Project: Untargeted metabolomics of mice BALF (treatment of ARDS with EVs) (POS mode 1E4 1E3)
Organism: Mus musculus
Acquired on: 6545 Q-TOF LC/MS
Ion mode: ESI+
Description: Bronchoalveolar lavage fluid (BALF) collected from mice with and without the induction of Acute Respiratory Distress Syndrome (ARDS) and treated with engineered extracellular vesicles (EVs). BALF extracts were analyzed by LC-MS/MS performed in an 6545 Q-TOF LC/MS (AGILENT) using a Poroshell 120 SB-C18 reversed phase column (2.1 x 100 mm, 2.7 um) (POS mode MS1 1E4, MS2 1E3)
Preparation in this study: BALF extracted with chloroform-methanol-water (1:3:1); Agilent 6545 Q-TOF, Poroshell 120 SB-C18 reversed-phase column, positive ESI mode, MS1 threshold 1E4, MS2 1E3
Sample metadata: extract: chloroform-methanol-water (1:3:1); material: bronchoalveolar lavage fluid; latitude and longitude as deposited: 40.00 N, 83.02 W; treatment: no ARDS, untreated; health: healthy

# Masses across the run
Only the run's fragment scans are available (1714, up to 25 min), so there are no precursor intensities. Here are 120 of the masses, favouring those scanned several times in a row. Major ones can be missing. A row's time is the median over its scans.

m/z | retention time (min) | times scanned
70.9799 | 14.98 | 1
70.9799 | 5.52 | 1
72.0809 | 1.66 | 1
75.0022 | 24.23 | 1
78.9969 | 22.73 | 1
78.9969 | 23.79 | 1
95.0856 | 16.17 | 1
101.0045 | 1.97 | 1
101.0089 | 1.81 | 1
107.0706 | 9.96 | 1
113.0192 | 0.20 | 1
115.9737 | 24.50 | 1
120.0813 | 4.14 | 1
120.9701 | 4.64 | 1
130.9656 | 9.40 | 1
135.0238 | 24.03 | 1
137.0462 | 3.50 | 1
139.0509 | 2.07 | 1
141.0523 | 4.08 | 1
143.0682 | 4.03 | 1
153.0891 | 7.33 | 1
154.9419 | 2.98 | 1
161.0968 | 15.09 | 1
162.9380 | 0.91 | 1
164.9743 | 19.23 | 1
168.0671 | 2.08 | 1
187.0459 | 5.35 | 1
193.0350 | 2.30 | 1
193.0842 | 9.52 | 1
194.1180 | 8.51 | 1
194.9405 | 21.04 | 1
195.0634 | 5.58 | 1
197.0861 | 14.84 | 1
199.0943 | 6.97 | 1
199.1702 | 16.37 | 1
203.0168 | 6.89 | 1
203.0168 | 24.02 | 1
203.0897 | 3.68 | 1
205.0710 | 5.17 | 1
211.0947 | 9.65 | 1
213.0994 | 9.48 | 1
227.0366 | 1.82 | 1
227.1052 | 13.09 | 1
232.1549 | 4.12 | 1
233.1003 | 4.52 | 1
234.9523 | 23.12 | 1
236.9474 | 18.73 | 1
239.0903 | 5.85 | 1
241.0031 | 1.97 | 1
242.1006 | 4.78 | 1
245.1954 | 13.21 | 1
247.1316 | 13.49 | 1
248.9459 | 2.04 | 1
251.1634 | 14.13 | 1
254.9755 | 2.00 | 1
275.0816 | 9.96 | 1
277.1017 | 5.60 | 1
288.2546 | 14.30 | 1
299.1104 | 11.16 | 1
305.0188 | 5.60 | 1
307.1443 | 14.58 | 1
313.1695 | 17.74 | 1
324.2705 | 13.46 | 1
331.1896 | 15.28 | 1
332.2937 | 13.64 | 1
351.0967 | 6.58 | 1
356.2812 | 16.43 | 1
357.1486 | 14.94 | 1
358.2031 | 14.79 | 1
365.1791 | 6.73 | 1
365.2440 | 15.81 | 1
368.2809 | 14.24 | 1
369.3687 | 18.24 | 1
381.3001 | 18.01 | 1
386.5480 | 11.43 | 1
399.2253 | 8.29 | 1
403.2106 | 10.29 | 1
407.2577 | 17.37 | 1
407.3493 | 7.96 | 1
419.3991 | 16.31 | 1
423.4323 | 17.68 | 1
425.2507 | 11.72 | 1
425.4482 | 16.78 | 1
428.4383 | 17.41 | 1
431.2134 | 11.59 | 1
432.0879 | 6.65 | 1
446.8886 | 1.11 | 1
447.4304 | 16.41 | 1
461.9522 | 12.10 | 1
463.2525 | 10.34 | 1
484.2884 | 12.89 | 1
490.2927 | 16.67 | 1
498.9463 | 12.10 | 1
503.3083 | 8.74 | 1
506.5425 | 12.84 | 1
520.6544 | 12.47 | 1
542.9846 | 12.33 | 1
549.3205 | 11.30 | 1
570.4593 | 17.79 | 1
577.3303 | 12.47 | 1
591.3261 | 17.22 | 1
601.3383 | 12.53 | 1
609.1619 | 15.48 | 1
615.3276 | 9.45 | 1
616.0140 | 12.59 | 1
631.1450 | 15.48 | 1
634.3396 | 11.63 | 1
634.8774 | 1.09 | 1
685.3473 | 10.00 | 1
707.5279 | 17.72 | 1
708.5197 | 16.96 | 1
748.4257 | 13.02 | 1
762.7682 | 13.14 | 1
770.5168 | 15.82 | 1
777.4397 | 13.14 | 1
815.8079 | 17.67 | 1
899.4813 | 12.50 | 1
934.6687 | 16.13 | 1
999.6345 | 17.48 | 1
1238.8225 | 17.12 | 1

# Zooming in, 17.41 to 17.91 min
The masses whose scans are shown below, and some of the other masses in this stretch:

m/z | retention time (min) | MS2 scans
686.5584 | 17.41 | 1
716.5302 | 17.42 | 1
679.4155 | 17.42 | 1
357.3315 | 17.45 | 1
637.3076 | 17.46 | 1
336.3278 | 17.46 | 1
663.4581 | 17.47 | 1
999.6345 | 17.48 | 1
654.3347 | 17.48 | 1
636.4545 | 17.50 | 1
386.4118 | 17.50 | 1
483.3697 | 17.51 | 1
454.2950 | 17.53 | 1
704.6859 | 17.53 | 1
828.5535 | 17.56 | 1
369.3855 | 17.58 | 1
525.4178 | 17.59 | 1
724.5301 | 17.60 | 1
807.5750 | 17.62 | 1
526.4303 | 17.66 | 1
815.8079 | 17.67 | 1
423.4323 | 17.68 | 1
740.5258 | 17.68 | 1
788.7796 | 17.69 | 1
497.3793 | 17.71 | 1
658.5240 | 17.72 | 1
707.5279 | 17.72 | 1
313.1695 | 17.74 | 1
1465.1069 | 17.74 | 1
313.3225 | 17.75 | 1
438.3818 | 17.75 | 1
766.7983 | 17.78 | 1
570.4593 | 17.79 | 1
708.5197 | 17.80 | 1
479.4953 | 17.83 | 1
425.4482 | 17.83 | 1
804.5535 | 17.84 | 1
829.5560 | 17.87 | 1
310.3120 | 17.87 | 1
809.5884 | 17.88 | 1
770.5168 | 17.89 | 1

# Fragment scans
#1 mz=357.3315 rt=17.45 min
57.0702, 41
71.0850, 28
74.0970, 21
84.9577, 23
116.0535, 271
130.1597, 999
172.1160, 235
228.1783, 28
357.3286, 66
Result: C21H45N2S+; most likely C21H44N2S as [M+H]+. No structure assigned.
Candidates for C21H44N2S [M+H]+, with the chance of each:
  CCCCCCCCCCCCNC(=S)N(CCCC)CCCC (in silico) (0.22)
  not listed (0.78)

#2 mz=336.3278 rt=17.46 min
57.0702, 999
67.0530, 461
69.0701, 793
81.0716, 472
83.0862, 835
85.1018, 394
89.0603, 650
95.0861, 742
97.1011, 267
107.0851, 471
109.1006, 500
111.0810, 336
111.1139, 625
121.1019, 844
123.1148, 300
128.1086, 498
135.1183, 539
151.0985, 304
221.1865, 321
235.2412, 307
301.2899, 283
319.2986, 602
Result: A weak lead: FA 22:2 amide, C22H41NO, [M+H]+.

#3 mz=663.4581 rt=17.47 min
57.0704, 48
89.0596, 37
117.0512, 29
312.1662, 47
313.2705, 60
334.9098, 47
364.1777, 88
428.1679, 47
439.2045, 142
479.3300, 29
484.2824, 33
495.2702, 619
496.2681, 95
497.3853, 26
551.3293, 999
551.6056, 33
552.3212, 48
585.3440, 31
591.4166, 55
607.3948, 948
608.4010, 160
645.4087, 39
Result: Tris(2,4-di-tert-butylphenyl)phosphate, CC(C)(C)c1ccc(OP(=O)(Oc2ccc(C(C)(C)C)cc2C(C)(C)C)Oc2ccc(C(C)(C)C)cc2C(C)(C)C)c(C(C)(C)C)c1 or a close isomer (C42H63O4P, [M+H]+).
Candidates for C42H63O4P [M+H]+, with the chance of each:
  Tris(2,4-di-tert-butylphenyl)phosphate, CC(C)(C)c1ccc(OP(=O)(Oc2ccc(C(C)(C)C)cc2C(C)(C)C)Oc2ccc(C(C)(C)C)cc2C(C)(C)C)c(C(C)(C)C)c1 (0.45)
  not listed (0.55)

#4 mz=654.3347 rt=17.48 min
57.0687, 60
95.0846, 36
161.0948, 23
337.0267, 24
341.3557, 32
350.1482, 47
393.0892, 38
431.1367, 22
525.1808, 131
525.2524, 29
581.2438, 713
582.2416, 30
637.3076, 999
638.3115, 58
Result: Best ion formula, uncertain: C33H54NO8P2+. The call may need more than this one scan.
Candidates for C33H50O8P2 [M+NH4]+, with the chance of each:
  CC(C)(C)c1ccc(OP2(=O)OCC3(CO2)COP(=O)(Oc2ccc(C(C)(C)C)cc2C(C)(C)C)OC3)c(C(C)(C)C)c1 (0.34)
  not listed (0.66)

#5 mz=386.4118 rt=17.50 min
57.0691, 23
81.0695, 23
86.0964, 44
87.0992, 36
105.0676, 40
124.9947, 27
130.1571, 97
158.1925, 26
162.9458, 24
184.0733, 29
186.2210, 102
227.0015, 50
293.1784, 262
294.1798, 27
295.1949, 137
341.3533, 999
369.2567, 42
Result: Candidate ion formulas, none certain: C23H52N3O+, score 0.12. Neutral losses: C2H7N to 341.3533.

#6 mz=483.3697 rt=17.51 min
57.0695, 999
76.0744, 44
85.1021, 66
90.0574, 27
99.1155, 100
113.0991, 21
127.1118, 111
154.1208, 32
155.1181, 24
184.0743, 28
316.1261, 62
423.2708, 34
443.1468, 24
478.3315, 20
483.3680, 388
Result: Best ion formula, uncertain: C28H51O6+. Possibly formed in the source.

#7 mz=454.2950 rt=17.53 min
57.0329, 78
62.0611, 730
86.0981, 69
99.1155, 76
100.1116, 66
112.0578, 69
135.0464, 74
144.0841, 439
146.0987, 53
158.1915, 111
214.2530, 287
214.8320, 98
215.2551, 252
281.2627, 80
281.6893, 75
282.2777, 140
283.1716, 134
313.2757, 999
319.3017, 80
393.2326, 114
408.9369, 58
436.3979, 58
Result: Fragments are those of a lysophosphatidylethanolamine. Mass fits LPE 16:0, C21H44NO7P, as [M+H]+. Branching and the place of the chain on the backbone are not determined.

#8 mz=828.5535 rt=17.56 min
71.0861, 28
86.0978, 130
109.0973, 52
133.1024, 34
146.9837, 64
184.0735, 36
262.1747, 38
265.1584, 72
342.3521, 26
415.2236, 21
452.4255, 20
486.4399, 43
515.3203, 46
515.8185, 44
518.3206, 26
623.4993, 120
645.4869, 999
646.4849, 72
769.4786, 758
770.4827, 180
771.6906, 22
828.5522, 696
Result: C46H80NNaO8P+; most likely C46H80NO8P as [M+Na]+. No structure assigned.

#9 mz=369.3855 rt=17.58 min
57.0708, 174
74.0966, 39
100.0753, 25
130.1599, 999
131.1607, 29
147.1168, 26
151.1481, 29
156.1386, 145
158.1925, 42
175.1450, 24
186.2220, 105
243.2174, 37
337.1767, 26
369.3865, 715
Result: C23H49N2O+; most likely C23H48N2O as [M+H]+. No structure assigned.
Candidates for C23H48N2O [M+H]+, with the chance of each:
  CCCCCCCCCCCCCCNC(=O)N(CCCC)CCCC (in silico) (0.14)
  not listed (0.86)

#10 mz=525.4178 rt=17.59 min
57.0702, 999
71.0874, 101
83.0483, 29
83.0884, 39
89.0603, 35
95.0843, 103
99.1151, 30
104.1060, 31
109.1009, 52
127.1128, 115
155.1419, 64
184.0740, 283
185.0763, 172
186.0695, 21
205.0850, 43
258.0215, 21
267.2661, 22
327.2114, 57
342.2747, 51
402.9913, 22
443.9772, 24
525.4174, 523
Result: Unassigned.

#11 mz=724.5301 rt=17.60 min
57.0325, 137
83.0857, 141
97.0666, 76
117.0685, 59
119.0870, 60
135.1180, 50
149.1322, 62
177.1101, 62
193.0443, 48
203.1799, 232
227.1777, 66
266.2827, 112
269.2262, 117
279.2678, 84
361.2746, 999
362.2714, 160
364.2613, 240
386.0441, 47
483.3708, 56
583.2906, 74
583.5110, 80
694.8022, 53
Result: C41H75NO7P+; most likely C41H74NO7P as [M+H]+. No structure assigned.

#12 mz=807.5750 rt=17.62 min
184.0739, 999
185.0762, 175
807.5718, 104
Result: A weak lead: PC 38:6, C46H80NO8P, [M+H]+. The selected precursor is its M+1 isotope peak.

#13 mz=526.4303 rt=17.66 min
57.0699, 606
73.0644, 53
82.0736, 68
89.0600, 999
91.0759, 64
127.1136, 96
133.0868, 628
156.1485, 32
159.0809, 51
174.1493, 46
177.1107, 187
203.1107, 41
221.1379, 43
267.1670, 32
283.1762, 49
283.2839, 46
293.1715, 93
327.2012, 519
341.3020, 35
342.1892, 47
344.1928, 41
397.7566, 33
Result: Tentatively CCCCCCCCCCCCCOCCOCCOCCOCCOCCOCCOCCO or a related isomer (C27H56O8, [M+NH4]+).

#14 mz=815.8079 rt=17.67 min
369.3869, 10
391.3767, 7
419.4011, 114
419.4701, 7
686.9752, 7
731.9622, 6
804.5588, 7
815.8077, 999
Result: Best ion formula, uncertain: C50H104N4NaO2+. Another ion of the same compound would help confirm this.

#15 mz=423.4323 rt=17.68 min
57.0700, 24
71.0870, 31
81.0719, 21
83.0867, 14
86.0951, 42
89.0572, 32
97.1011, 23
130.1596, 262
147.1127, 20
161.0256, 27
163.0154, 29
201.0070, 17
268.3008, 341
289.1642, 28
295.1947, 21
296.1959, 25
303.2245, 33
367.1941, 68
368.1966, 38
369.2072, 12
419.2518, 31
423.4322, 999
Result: C27H55N2O+; most likely C27H54N2O as [M+H]+. No structure assigned.
Candidates for C27H54N2O [M+H]+, with the chance of each:
  CCCCCCCCC=CCCCCCCCCNC(=O)NCCCCCCCC (in silico) (0.21)
  not listed (0.79)

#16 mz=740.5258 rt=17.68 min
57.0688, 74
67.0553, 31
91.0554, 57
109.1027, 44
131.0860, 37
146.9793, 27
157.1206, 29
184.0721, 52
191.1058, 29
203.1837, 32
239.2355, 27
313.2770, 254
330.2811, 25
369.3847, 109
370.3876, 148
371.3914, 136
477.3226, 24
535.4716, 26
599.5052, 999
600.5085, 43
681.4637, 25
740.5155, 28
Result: Composition C41H75NO8P+; not identified further.

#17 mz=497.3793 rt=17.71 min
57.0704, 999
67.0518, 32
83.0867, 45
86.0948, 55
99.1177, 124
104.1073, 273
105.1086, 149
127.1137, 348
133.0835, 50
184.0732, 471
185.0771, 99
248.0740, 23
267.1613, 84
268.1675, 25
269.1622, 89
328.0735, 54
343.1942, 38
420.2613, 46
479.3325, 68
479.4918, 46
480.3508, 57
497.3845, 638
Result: No annotation.

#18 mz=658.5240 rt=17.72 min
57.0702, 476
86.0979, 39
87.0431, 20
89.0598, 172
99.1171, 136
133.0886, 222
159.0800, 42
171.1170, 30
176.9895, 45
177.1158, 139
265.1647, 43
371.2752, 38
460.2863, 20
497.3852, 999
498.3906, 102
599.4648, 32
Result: Best ion formula, uncertain: C37H72NO8+. This scan alone may not settle the call.

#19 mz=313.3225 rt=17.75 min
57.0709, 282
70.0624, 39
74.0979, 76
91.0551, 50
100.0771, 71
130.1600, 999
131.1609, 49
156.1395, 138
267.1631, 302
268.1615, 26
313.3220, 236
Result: C19H41N2O+; most likely C19H40N2O as [M+H]+. No structure assigned. Likely class: Organic carbonic acids and derivatives.
Candidates for C19H40N2O [M+H]+, with the chance of each:
  1,1-dibutyl-3-decylurea, CCCCCCCCCCNC(=O)N(CCCC)CCCC (0.28)
  not listed (0.72)

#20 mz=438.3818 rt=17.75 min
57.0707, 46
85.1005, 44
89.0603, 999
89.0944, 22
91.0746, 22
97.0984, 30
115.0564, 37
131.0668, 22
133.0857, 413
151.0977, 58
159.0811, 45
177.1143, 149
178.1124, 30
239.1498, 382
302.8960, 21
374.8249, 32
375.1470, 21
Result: C23H52NO6+; most likely C23H48O6 as [M+NH4]+. No structure assigned.
Candidates for C23H48O6 [M+NH4]+, with the chance of each:
  2-[2-[2-[2-(2-tridecoxyethoxy)ethoxy]ethoxy]ethoxy]ethanol, CCCCCCCCCCCCCOCCOCCOCCOCCOCCO (0.22)
  CCCCCCCCCCCC(C)OCCOCCOCCOCCOCCO (in silico) (0.05)
  not listed (0.73)

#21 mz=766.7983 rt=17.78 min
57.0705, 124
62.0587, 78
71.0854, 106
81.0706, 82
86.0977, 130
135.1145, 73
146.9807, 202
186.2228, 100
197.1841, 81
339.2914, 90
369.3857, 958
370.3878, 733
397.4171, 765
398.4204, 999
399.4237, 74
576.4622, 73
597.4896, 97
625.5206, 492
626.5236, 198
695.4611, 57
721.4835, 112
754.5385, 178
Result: Unassigned.

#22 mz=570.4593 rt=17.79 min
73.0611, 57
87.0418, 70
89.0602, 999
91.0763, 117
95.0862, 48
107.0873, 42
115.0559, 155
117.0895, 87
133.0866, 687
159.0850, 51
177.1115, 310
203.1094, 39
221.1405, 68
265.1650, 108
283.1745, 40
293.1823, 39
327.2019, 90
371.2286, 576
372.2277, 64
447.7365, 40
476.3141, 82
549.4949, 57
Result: C29H64NO9+; most likely C29H60O9 as [M+NH4]+. No structure assigned. Likely class: Organooxygen compounds.
Candidates for C29H60O9 [M+NH4]+, with the chance of each:
  CCCCCCCCCCCC(C)OCCOCCOCCOCCOCCOCCOCCOCCO (0.26)
  CCCCCCCCCCCCCOCCOCCOCCOCCOCCOCCOCCOCCO (0.14)
  CCCCCCCCCCC(CC)OCCOCCOCCOCCOCCOCCOCCOCCO (in silico) (0.04)
  CCCCCCC(CCCCCC)OCCOCCOCCOCCOCCOCCOCCOCCO (in silico) (0.03)
  not listed (0.53)

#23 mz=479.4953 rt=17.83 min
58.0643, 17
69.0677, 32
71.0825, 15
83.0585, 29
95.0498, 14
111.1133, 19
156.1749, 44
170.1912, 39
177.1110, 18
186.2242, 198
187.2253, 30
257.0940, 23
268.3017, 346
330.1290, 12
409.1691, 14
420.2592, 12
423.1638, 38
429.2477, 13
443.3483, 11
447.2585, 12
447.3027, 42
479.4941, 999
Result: C31H63N2O+; most likely C31H62N2O as [M+H]+. No structure assigned. This scan alone may not settle the call.
Candidates for C31H62N2O [M+H]+, with the chance of each:
  CCCCCCCCC=CCCCCCCCCNC(=O)NCCCCCCCCCCCC (in silico) (0.20)
  not listed (0.80)

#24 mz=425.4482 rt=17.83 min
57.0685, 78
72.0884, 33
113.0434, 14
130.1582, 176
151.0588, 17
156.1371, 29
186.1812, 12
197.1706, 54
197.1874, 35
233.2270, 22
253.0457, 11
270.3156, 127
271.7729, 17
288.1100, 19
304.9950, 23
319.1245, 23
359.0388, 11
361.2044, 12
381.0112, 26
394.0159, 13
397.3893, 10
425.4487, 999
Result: Best ion formula, uncertain: C27H57N2O+.
Candidates for C27H56N2O [M+H]+, with the chance of each:
  1-octadecyl-3-octylurea, CCCCCCCCCCCCCCCCCCNC(=O)NCCCCCCCC (0.14)
  9-amino-N-octadecylnonanamide, CCCCCCCCCCCCCCCCCCNC(=O)CCCCCCCCN (0.10)
  not listed (0.76)

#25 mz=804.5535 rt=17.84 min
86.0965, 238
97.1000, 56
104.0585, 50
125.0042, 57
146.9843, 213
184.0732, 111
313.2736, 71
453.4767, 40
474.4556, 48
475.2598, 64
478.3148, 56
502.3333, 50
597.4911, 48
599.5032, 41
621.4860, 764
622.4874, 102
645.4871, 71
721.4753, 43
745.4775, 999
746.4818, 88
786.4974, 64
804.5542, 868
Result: Composition C44H80NNaO8P+; not identified further.

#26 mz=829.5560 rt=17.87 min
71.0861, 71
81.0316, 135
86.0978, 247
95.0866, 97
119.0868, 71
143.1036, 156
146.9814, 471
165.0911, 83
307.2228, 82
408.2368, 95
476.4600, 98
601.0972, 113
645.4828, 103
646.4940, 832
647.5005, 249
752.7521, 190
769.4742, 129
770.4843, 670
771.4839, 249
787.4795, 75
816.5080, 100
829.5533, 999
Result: A weak lead: PC O-38:7;O, C46H80NO8P, [M+Na]+. The selected precursor is its M+1 isotope peak.

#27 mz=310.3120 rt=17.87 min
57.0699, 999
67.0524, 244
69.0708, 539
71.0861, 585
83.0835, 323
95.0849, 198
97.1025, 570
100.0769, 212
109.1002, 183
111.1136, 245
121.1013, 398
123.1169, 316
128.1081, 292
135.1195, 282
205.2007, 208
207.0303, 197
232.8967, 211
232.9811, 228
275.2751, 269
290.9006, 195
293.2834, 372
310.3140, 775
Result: Candidate ion formulas, none certain: C20H40NO+, score 0.85. The first would be C20H39NO as [M+H]+. Neutral losses: NH3 to 293.2834, H2O + NH3 to 275.2751.

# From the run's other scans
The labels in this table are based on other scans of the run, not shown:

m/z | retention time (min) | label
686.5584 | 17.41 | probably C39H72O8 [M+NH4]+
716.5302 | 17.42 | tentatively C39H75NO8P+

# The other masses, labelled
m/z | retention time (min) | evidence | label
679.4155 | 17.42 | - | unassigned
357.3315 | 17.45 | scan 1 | probably C21H44N2S [M+H]+
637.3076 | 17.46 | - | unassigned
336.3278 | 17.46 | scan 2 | tentatively FA 22:2 amide, C22H41NO [M+H]+, usually a lab contaminant
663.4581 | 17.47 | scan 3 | Tris(2,4-di-tert-butylphenyl)phosphate or an isomer, C42H63O4P [M+H]+, usually a lab contaminant
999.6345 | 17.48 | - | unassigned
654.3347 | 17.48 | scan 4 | tentatively C33H54NO8P2+
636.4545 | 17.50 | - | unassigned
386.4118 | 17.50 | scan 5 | unassigned
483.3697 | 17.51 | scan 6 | tentatively C28H51O6+
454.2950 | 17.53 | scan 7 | LPE 16:0, C21H44NO7P [M+H]+
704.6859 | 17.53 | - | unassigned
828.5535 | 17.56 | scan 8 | probably C46H80NO8P [M+Na]+
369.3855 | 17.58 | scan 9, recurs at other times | probably C23H48N2O [M+H]+ (perhaps background, or a peak's tail)
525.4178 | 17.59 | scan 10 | unassigned
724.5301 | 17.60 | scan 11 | probably C41H74NO7P [M+H]+
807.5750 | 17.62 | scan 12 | perhaps an isotope peak of C46H81NO8P+
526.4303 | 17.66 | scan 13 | tentatively CCCCCCCCCCCCCOCCOCCOCCOCCOCCOCCOCCO or an isomer, C27H56O8 [M+NH4]+, usually a lab contaminant
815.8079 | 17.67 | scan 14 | tentatively C50H104N4NaO2+
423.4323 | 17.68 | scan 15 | probably C27H54N2O [M+H]+
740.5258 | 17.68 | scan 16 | C41H75NO8P+
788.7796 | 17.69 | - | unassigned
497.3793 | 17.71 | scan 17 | unassigned
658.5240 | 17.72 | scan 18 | tentatively C37H72NO8+
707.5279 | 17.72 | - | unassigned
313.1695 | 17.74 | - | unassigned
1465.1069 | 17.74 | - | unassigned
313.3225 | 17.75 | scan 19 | probably C19H40N2O [M+H]+
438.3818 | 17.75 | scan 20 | probably C23H48O6 [M+NH4]+
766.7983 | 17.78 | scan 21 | unassigned
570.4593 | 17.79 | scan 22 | probably C29H60O9 [M+NH4]+
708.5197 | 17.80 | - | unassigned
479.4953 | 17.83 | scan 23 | probably C31H62N2O [M+H]+
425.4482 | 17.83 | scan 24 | tentatively C27H57N2O+
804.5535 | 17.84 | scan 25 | C44H80NNaO8P+
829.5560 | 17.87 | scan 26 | perhaps an isotope peak of C46H80NNaO8P+
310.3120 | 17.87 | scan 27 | unassigned
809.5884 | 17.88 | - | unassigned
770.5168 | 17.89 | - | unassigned